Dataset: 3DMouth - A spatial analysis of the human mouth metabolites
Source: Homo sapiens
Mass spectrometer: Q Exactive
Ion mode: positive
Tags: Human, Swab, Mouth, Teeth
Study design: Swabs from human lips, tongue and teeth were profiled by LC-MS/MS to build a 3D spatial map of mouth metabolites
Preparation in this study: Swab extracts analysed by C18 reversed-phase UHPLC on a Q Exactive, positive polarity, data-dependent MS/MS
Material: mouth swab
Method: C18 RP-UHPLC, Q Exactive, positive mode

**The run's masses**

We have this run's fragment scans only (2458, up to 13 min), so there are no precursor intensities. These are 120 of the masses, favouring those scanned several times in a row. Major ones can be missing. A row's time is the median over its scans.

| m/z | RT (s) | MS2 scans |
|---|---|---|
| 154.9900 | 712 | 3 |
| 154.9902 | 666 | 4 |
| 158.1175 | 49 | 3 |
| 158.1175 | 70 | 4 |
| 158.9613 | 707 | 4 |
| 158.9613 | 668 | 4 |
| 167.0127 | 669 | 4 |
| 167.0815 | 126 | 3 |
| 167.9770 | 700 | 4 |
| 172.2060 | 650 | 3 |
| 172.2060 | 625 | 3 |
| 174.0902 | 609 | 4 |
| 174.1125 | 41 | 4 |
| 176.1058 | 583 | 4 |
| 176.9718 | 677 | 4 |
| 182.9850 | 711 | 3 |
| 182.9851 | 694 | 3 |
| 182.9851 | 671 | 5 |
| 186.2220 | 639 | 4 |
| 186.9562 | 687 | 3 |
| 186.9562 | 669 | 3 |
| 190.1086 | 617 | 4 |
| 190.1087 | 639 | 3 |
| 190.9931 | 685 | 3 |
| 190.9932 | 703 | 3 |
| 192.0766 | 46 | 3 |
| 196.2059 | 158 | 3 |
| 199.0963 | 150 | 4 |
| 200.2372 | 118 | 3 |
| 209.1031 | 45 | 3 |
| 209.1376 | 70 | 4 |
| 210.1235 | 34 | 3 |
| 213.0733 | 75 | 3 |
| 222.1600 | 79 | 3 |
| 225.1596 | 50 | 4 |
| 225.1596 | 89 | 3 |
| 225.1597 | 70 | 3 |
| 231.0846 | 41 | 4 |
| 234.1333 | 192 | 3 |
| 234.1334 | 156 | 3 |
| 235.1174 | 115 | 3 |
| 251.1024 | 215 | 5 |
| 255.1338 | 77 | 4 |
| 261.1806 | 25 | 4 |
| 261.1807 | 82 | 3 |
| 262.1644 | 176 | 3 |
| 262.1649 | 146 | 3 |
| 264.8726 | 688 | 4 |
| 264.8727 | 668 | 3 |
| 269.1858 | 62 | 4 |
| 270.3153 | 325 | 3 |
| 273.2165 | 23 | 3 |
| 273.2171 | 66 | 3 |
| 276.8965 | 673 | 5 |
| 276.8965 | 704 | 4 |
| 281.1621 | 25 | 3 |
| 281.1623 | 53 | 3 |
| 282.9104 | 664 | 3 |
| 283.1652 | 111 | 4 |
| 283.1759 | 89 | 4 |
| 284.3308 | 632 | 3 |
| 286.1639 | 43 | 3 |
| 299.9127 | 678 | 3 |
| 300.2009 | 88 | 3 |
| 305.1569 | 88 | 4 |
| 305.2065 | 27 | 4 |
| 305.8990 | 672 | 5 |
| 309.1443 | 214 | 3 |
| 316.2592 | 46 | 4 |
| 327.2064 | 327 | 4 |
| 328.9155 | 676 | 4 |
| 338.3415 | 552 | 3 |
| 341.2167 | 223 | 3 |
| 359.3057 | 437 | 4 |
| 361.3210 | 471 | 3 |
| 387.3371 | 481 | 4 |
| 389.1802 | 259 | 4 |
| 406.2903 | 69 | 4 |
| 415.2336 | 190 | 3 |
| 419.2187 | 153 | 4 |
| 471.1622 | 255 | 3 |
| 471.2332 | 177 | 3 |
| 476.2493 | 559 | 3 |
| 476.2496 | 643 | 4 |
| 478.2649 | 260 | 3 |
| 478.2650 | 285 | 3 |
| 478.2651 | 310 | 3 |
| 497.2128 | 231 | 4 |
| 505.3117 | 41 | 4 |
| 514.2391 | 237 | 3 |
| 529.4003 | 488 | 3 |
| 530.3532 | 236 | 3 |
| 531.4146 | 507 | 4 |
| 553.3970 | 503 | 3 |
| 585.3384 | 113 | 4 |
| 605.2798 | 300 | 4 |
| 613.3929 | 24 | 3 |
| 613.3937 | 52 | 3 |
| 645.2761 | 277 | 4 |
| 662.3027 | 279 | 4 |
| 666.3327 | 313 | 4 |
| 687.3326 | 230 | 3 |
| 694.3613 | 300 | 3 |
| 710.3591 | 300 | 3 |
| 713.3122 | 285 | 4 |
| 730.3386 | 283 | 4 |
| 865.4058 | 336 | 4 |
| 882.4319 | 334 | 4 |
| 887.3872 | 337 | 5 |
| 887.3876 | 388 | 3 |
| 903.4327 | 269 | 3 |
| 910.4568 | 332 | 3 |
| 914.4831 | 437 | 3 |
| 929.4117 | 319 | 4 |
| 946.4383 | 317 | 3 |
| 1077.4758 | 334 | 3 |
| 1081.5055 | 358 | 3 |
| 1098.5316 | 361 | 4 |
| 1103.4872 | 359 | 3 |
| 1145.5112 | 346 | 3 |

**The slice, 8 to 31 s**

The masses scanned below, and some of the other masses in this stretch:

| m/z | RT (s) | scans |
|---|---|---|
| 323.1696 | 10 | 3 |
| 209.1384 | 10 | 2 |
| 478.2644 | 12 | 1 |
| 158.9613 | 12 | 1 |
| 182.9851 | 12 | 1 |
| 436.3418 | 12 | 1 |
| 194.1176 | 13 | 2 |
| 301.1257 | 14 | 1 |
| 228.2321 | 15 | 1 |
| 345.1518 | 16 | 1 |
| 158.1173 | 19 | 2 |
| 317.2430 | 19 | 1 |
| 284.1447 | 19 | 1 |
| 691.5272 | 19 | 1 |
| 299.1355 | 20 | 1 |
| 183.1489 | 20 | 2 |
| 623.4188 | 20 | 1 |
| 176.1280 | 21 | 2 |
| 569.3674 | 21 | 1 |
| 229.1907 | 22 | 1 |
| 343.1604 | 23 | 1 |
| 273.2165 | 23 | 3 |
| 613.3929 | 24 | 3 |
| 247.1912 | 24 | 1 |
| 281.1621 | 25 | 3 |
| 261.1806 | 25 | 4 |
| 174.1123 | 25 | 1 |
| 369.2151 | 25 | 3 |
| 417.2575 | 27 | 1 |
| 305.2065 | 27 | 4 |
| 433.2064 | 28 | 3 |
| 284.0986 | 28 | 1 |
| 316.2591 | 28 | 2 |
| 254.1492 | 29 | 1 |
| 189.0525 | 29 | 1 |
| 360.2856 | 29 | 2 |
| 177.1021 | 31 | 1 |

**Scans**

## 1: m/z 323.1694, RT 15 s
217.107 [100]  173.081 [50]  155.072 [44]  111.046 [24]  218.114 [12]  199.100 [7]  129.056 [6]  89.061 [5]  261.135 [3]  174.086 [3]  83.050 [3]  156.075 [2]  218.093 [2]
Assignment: [M+H]+ of C14H26O8, probably bis[2-(2-hydroxyethoxy)ethyl] hexanedioate, O=C(CCCCC(=O)OCCOCCO)OCCOCCO.
Peak assignments:
- m/z 89.061 C4H9O2+ (piece *CCOCCO)
- m/z 111.046 C6H7O2+
- m/z 129.056 C6H9O3+
- m/z 173.081 C8H13O4+
- m/z 217.107 C10H17O5+ (piece *C(=O)CCCCC(=O)OCCOCCO)
Chance of each structure for C14H26O8 [M+H]+:
- bis[2-(2-hydroxyethoxy)ethyl] hexanedioate, O=C(CCCCC(=O)OCCOCCO)OCCOCCO (0.74)
- none of these (0.26)

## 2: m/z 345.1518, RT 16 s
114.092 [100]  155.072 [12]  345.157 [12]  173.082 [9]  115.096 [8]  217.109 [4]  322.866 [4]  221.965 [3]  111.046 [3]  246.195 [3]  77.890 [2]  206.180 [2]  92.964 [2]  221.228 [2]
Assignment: Ion formula probably C16H25O8+. Another ion of the same compound would help confirm this. Some main peaks are unassigned, so the spectrum may be mixed.

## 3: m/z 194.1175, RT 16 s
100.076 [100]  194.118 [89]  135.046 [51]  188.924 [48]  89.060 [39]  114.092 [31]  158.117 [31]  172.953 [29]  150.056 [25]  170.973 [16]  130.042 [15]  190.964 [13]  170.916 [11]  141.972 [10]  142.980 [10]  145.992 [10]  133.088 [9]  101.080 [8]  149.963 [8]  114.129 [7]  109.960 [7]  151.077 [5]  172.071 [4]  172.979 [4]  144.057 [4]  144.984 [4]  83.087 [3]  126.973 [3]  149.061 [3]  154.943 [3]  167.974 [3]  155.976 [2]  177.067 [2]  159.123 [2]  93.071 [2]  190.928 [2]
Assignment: Composition C11H16NO2+; not identified further.
Peak assignments:
- m/z 100.076 C5H10NO+ (loss of C6H6O)
- m/z 114.092 C6H12NO+ (loss of C5H4O)
- m/z 135.046 C8H7O2+ (loss of C3H9N)
- m/z 150.056 C8H8NO2+ (loss of C3H8)
- m/z 151.077 C9H11O2+ (loss of C2H5N)
- m/z 194.118 C11H16NO2+ precursor

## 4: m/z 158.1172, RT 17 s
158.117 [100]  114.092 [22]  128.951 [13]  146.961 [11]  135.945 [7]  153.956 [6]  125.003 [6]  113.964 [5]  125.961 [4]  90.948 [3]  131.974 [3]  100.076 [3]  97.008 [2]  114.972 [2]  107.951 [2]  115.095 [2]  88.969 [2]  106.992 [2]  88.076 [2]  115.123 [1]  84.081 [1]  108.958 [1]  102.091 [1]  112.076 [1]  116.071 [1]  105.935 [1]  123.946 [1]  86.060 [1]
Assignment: Composition C8H16NO2+; not identified further. This scan alone may not settle the call.

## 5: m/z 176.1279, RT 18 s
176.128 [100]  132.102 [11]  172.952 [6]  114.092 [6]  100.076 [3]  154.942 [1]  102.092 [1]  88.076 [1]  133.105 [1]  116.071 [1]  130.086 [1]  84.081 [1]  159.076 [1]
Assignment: Ion C8H18NO3+, likely [M+H]+ of C8H17NO3; structure open.
Peak assignments:
- m/z 84.081 C5H10N+ (loss of C3H8O3)
- m/z 88.076 C4H10NO+ (loss of C4H8O2)
- m/z 100.076 C5H10NO+ (loss of C3H8O2)
- m/z 102.092 C5H12NO+ (loss of C3H6O2)
- m/z 114.092 C6H12NO+ (loss of C2H6O2)
- m/z 116.071 C5H10NO2+ (loss of C3H8O)
- m/z 130.086 C6H12NO2+ (loss of C2H6O)
- m/z 132.102 C6H14NO2+ (loss of C2H4O)
- m/z 176.128 C8H18NO3+ precursor
Chance of each structure for C8H18NO3 [M]+:
- 2-[4-(2-hydroxyethyl)morpholin-4-ium-4-yl]ethanol, OCC[N+]1(CCO)CCOCC1 (0.10)
- none of these (0.90)

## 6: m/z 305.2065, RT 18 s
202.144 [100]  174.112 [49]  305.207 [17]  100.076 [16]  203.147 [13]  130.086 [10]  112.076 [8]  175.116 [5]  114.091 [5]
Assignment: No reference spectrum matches. Candidate ion formulas, none certain: C14H29N2O5+, score 0.58. The first would be C14H28N2O5 as [M+H]+. Assuming C14H29N2O5+: fragment formulas: 202.144 C10H20NO3+, 174.112 C8H16NO3+, 130.086 C6H12NO2+, 114.091 C6H12NO+, 112.076 C6H10NO+, 100.076 C5H10NO+.

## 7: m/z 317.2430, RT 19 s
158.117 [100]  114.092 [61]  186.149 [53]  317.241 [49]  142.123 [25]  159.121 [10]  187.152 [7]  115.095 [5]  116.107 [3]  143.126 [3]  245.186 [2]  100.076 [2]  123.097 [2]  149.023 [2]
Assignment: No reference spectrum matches. Candidate ion formulas, none certain: C16H33N2O4+, score 0.62. The first would be C16H32N2O4 as [M+H]+. Assuming C16H33N2O4+: fragments: 186.149 C10H20NO2+, 158.117 C8H16NO2+, 142.123 C8H16NO+, 114.092 C6H12NO+.

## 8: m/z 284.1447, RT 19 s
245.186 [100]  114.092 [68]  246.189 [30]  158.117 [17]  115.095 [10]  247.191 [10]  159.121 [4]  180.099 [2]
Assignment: Ion formula probably C12H23NNaO5+. Another ion of the same compound would help confirm this. Some main peaks are unassigned, so the spectrum may be mixed.

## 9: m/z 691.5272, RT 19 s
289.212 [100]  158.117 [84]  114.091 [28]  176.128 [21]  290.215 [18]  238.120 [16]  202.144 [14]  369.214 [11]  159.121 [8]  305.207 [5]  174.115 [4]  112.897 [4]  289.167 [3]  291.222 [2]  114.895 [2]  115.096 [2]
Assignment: Likely inorganic or metal-containing ion. This scan alone may not settle the call.

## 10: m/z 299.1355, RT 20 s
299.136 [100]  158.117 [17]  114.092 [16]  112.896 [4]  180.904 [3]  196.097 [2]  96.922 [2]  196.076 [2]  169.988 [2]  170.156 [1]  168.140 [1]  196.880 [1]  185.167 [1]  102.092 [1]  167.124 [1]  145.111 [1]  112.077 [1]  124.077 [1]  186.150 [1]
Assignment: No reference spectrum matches. Formula: undetermined. Losses from the precursor: C2H8NO4P to 158.117. Fragments with one fitting formula: 168.140 C10H18NO+.

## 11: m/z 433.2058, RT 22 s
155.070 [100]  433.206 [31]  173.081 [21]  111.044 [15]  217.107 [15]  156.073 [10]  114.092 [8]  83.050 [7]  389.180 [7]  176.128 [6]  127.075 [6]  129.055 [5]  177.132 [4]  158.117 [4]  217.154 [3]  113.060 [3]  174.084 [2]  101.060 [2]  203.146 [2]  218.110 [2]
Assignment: [M+H]+ of C20H32O10; best candidate, uncertain: 1,4,7,14,17,20-hexaoxacyclohexacosane-8,13,21,26-tetrone, O=C1CCCCC(=O)OCCOCCOC(=O)CCCCC(=O)OCCOCCO1. Likely class: Carboxylic acids and derivatives.
Peak assignments:
- m/z 83.050 C5H7O+
- m/z 111.044 C6H7O2+
- m/z 127.075 C7H11O2+
- m/z 129.055 C6H9O3+
- m/z 173.081 C8H13O4+
- m/z 217.107 C10H17O5+
- m/z 389.180 C18H29O9+ (loss of C2H4O)
- m/z 433.206 C20H33O10+ precursor
Chance of each structure for C20H32O10 [M+H]+:
- 1,4,7,14,17,20-hexaoxacyclohexacosane-8,13,21,26-tetrone, O=C1CCCCC(=O)OCCOCCOC(=O)CCCCC(=O)OCCOCCO1 (0.66)
- none of these (0.34)

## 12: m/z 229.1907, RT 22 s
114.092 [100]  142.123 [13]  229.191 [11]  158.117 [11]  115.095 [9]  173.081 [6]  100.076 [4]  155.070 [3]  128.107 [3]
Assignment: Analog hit: a known compound | CCCC(=O)NCCCCNC(C)=O | [M+H]+ | delta +28.0313 | +C2H4. Ion C12H25N2O2+, neutral C12H24N2O2. The scaffold is a hypothesis.
Peak assignments:
- m/z 100.076 C5H10NO+
- m/z 114.092 C6H12NO+
- m/z 128.107 C7H14NO+
- m/z 142.123 C8H16NO+ (loss of C4H9NO)
- m/z 229.191 C12H25N2O2+ precursor

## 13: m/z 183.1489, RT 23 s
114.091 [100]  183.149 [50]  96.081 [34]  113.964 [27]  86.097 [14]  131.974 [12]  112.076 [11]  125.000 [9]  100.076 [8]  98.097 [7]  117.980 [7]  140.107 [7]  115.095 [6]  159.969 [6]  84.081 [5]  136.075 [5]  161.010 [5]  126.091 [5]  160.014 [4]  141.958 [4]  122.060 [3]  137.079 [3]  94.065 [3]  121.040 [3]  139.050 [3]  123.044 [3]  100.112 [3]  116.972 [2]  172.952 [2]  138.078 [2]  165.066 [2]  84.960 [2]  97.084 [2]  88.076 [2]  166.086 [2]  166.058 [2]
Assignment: Ion C10H19N2O+, likely [M+H]+ of C10H18N2O; structure open.
Peak assignments:
- m/z 84.081 C5H10N+ (loss of C5H9NO)
- m/z 86.097 C5H12N+ (loss of C5H7NO)
- m/z 96.081 C6H10N+ (loss of C4H9NO)
- m/z 98.097 C6H12N+ (loss of C4H7NO)
- m/z 100.076 C5H10NO+ (loss of C5H9N)
- m/z 112.076 C6H10NO+ (loss of C4H9N)
- m/z 114.091 C6H12NO+ (loss of C4H7N)
- m/z 126.091 C7H12NO+ (loss of C3H7N)
- m/z 140.107 C8H14NO+ (loss of C2H5N)
- m/z 183.149 C10H19N2O+ precursor

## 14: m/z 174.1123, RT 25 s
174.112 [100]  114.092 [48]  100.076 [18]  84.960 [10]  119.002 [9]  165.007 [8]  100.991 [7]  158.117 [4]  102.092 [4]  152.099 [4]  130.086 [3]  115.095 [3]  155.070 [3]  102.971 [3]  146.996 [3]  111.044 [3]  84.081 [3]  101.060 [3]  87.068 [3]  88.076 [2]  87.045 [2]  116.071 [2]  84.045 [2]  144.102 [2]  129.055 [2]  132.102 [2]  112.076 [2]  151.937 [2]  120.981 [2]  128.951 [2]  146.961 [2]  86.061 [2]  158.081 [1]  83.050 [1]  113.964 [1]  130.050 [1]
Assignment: Ion C8H16NO3+, likely [M+H]+ of C8H15NO3; structure open.
Peak assignments:
- m/z 84.045 C4H6NO+ (loss of C4H10O2)
- m/z 84.081 C5H10N+ (loss of C3H6O3)
- m/z 87.045 C4H7O2+ (loss of C4H9NO)
- m/z 88.076 C4H10NO+ (loss of C4H6O2)
- m/z 100.076 C5H10NO+ (loss of C3H6O2)
- m/z 101.060 C5H9O2+ (loss of C3H7NO)
- m/z 102.092 C5H12NO+ (loss of C3H4O2)
- m/z 111.044 C6H7O2+
- m/z 112.076 C6H10NO+ (loss of C2H6O2)
- m/z 114.092 C6H12NO+ (loss of C2H4O2)
- m/z 116.071 C5H10NO2+ (loss of C3H6O)
- m/z 129.055 C6H9O3+ (loss of C2H7N)
- m/z 130.086 C6H12NO2+ (loss of C2H4O)
- m/z 132.102 C6H14NO2+ (loss of C2H2O)
- m/z 144.102 C7H14NO2+ (loss of CH2O)
- m/z 174.112 C8H16NO3+ precursor

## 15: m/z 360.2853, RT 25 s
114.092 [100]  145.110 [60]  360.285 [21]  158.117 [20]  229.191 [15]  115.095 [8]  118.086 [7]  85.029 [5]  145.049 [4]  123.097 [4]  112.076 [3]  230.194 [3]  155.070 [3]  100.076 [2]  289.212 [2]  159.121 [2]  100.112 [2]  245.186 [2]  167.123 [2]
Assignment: Ion formula probably C18H38N3O4+.
Peak assignments:
- m/z 85.029 C4H5O2+
- m/z 114.092 C6H12NO+
- m/z 118.086 C5H12NO2+
- m/z 158.117 C8H16NO2+
- m/z 229.191 C12H25N2O2+
- m/z 360.285 C18H38N3O4+ precursor

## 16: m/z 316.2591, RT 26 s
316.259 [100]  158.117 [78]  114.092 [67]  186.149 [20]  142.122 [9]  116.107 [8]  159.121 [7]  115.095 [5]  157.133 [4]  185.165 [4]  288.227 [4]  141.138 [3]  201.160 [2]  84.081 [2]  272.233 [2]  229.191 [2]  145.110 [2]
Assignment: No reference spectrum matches. Candidate ion formulas, none certain: C16H34N3O3+, score 0.21.

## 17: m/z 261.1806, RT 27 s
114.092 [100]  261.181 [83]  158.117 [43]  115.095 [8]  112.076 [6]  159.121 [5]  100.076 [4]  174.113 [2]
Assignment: Ion C12H25N2O4+, likely [M+H]+ of C12H24N2O4; structure open.
Peak assignments:
- m/z 100.076 C5H10NO+
- m/z 112.076 C6H10NO+
- m/z 114.092 C6H12NO+
- m/z 158.117 C8H16NO2+
- m/z 261.181 C12H25N2O4+ precursor
Chance of each structure for C12H24N2O4 [M+H]+:
- [O-][N+]1(CCOCCN2CCOCC2)CCOCC1 (in silico) (0.12)
- none of these (0.88)

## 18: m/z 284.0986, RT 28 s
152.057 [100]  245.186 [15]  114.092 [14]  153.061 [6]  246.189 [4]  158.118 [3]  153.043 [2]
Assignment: Ion C10H14N5O5+, likely [M+H]+ of C10H13N5O5; structure open.
Peak assignments:
- m/z 114.092 C6H12NO+
- m/z 152.057 C5H6N5O+
Chance of each structure for C10H13N5O5 [M+H]+:
- Guanosine, Nc1nc2c(ncn2C2OC(CO)C(O)C2O)c(=O)[nH]1 (0.37)
- none of these (0.63)

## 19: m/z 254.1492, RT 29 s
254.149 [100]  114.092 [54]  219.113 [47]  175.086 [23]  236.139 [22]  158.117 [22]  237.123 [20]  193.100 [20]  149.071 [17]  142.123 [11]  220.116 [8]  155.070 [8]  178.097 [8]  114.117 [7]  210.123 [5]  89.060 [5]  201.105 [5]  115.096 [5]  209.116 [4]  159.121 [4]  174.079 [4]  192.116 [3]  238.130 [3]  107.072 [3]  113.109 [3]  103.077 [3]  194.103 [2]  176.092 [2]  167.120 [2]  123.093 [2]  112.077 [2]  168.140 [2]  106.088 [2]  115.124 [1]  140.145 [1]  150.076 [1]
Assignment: Ion formula probably C12H20N3O3+. Another ion of the same compound would help confirm this.
Peak assignments:
- m/z 103.077 C5H11O2+
- m/z 107.072 C4H11O3+
- m/z 113.109 C6H13N2+
- m/z 114.092 C6H12NO+
- m/z 123.093 C7H11N2+
- m/z 142.123 C8H16NO+
- m/z 149.071 C8H9N2O+
- m/z 158.117 C8H16NO2+ (loss of C4H4N2O)
- m/z 175.086 C10H11N2O+
- m/z 178.097 C9H12N3O+ (loss of C3H8O2)
- m/z 193.100 C10H13N2O2+ (loss of C2H7NO)
- m/z 210.123 C10H16N3O2+ (loss of C2H4O)
- m/z 219.113 C12H15N2O2+ (loss of H2O + NH3)
- m/z 236.139 C12H18N3O2+ (loss of H2O)
- m/z 237.123 C12H17N2O3+ (loss of NH3)
- m/z 254.149 C12H20N3O3+ precursor

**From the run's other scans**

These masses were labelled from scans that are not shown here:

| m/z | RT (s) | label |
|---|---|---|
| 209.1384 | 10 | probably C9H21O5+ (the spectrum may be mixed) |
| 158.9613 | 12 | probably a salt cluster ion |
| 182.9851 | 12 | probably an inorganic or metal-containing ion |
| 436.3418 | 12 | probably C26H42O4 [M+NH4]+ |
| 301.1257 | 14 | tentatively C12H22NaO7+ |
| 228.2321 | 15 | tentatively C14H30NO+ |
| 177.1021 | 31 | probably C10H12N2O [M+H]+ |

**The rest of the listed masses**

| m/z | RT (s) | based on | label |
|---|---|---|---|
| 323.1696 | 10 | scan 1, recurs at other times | likely bis[2-(2-hydroxyethoxy)ethyl] hexanedioate, C14H26O8 [M+H]+, usually a lab contaminant (perhaps background, or a peak's tail) |
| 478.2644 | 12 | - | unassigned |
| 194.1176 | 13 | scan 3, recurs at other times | C11H16NO2+ (perhaps background, or a peak's tail) |
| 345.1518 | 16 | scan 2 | tentatively C16H25O8+ (the spectrum may be mixed) |
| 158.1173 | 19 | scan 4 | probably C8H16NO2+ |
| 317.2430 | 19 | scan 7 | unassigned |
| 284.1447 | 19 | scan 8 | tentatively C12H23NNaO5+ (the spectrum may be mixed) |
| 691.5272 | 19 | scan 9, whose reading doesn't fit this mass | unassigned |
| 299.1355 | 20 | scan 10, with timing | probably [M+K]+ of the molecule that gives 261.1806 (C12H24N2O4) |
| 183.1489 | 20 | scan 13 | probably C10H18N2O [M+H]+ |
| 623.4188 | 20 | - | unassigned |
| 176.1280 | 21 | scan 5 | probably C8H17NO3 [M+H]+ |
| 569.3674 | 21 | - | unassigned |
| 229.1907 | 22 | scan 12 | probably C12H24N2O2 [M+H]+ |
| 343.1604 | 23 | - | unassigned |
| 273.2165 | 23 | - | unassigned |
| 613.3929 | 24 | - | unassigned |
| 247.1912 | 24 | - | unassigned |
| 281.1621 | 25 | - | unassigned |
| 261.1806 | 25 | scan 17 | probably C12H24N2O4 [M+H]+ |
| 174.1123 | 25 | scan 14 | probably C8H15NO3 [M+H]+ |
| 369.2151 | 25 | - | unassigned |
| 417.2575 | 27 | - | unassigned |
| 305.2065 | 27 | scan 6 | unassigned |
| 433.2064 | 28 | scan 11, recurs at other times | tentatively 1,4,7,14,17,20-hexaoxacyclohexacosane-8,13,21,26-tetrone, C20H32O10 [M+H]+, usually a lab contaminant (perhaps background, or a peak's tail) |
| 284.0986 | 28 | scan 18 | probably C10H13N5O5 [M+H]+ |
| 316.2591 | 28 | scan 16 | unassigned |
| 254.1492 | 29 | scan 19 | tentatively C12H20N3O3+ |
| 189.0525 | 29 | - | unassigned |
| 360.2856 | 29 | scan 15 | tentatively C18H38N3O4+ |

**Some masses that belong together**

- At 25 s, 2 masses probably come from one molecule, C12H24N2O4: 261.1806 [M+H]+ and 299.1355 [M+K]+.